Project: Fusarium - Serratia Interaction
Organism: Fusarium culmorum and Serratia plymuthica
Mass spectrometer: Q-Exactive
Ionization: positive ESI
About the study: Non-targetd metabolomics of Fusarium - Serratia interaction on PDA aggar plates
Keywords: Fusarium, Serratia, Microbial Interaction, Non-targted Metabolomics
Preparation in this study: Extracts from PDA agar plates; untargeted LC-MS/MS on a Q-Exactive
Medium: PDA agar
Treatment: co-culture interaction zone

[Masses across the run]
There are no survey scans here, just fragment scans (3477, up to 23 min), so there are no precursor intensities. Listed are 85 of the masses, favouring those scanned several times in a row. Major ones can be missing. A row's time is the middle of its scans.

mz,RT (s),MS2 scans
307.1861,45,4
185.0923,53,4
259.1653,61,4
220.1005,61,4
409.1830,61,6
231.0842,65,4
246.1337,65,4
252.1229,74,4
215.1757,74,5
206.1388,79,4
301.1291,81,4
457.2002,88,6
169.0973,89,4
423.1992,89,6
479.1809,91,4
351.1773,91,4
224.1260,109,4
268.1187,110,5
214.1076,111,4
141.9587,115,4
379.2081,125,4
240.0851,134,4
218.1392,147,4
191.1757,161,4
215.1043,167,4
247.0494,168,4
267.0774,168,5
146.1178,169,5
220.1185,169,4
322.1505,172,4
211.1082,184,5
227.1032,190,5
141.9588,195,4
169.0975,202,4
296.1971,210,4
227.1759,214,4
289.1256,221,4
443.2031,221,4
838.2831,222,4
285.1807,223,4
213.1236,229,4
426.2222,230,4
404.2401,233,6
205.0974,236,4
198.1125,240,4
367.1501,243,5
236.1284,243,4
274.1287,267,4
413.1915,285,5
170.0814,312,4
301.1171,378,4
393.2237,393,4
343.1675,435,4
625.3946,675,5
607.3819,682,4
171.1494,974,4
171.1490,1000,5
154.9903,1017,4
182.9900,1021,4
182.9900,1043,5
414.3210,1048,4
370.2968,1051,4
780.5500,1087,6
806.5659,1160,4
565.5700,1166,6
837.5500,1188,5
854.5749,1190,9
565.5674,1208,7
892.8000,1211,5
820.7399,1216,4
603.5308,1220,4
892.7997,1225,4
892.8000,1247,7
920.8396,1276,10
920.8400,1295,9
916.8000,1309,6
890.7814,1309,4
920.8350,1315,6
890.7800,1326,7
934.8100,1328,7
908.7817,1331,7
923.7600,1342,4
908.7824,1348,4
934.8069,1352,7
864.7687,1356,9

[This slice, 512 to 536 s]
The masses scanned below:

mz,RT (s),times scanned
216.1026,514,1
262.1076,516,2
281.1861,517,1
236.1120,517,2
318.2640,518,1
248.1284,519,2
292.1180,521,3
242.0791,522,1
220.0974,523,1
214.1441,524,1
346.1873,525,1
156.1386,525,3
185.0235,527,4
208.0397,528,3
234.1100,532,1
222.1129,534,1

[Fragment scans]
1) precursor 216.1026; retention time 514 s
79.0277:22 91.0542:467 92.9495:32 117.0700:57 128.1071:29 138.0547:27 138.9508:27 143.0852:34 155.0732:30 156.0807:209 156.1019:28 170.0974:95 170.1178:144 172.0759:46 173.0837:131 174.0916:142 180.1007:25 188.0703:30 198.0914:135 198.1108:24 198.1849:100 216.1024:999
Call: Assigned product ions: 198.0914 C13H12NO+, 174.0916 C11H12NO+, 170.0974 C12H12N+, 156.0807 C11H10N+, 117.0700 C9H9+, 91.0542 C7H7+. Composition C13H14NO2+; not identified further.

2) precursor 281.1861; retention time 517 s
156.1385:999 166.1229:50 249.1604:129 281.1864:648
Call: Likely formula C15H24N2O3 ([M+H]+, ion C15H25N2O3+). Likely class: Carboxylic acids and derivatives.

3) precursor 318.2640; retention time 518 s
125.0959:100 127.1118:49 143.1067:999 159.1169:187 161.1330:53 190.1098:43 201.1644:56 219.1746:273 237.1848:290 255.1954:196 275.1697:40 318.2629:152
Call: Ion formula probably C17H36NO4+.

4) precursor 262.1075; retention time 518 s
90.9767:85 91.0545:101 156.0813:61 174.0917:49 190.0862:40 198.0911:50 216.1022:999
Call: Assigned product ions: 216.1022 C13H14NO2+, 198.0911 C13H12NO+, 156.0813 C11H10N+, 91.0545 C7H7+. Likely formula C14H15NO4 ([M+H]+, ion C14H16NO4+).

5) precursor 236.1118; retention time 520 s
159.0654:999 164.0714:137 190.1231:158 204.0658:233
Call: Ranked ion formulas (unconfirmed): C9H18NO6+, score 0.20.

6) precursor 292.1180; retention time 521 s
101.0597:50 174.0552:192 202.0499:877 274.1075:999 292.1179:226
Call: Assigned ions: 274.1075 C15H16NO4+, 202.0499 C11H8NO3+. Likely formula C15H17NO5 ([M+H]+, ion C15H18NO5+).

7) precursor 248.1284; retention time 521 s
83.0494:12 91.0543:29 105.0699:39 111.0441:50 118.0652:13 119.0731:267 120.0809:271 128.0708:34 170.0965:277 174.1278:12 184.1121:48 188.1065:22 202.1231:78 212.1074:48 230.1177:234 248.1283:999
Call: Fragments: 230.1177 C14H16NO2+, 212.1074 C14H14NO+, 202.1231 C13H16NO+, 170.0965 C12H12N+, 120.0809 C8H10N+, 111.0441 C6H7O2+. Composition C14H18NO3+; not identified further.

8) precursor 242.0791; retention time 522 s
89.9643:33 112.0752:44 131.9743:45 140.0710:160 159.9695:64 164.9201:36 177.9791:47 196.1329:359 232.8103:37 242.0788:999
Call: Composition C12H13NNaO3+; not identified further. Another ion of the same compound would help confirm this.

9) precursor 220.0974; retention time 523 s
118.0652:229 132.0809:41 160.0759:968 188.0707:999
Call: Composition C12H14NO3+; not identified further.

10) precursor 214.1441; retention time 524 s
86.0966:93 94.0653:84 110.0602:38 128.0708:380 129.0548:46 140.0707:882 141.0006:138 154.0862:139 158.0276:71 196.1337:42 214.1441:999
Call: Composition C11H20NO3+; not identified further.

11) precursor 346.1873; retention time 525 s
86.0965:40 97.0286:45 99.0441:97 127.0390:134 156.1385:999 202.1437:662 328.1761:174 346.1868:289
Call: Ion formula probably C16H28NO7+.

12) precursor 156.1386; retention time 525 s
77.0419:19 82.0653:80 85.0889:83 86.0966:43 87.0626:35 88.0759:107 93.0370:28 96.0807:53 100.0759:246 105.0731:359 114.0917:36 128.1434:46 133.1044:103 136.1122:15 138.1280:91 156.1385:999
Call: Assigned ions: 138.1280 C9H16N+, 100.0759 C5H10NO+, 88.0759 C4H10NO+. Likely formula C9H17NO ([M+H]+, ion C9H18NO+).

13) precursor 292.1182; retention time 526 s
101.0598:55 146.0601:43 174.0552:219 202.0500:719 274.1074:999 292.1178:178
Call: Likely formula C15H17NO5 ([M+H]+, ion C15H18NO5+).

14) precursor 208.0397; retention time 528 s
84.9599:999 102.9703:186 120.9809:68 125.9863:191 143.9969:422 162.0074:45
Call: Reads as calcium adduct ion (CaC7H10N3O2+).

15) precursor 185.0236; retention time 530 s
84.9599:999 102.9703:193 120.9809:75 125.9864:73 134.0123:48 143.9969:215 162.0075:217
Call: Reads as calcium adduct ion (CaC5H9N2O3+).

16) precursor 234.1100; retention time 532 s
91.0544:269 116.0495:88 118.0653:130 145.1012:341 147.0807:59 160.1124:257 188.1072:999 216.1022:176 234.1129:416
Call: Assigned product ions: 216.1022 C13H14NO2+, 188.1072 C12H14NO+, 160.1124 C11H14N+, 145.1012 C11H13+, 118.0653 C8H8N+, 91.0544 C7H7+. Likely formula C13H15NO3 ([M+H]+, ion C13H16NO3+).

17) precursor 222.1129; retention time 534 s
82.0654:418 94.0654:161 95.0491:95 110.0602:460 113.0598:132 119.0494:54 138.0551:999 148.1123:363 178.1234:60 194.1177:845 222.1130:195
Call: Likely formula C12H15NO3 ([M+H]+, ion C12H16NO3+).
Ranked candidates for C12H15NO3 [M+H]+:
CCC(C)C1C(=O)OCc2ccc(C=O)n21: 0.29
Cc1ccc(C=O)n1C1C(=O)OC(C)C1C (in silico): 0.03
not listed: 0.68

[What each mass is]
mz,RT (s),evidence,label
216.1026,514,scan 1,C13H14NO2+
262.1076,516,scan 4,probably C14H15NO4 [M+H]+
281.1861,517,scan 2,probably C15H24N2O3 [M+H]+
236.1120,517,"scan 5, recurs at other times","not assigned (perhaps background, or a peak's tail)"
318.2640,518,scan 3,tentatively C17H36NO4+
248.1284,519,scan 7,C14H18NO3+
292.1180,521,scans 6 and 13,probably C15H17NO5 [M+H]+
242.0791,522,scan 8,probably C12H13NNaO3+
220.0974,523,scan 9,C12H14NO3+
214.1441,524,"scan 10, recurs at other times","C11H20NO3+ (perhaps background, or a peak's tail)"
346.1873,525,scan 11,tentatively C16H28NO7+
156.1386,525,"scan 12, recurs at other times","probably C9H17NO [M+H]+ (perhaps background, or a peak's tail)"
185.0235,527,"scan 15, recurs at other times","probably a calcium adduct ion (perhaps background, or a peak's tail)"
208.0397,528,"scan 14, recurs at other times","probably a calcium adduct ion (perhaps background, or a peak's tail)"
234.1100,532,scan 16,probably C13H15NO3 [M+H]+
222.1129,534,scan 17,probably C12H15NO3 [M+H]+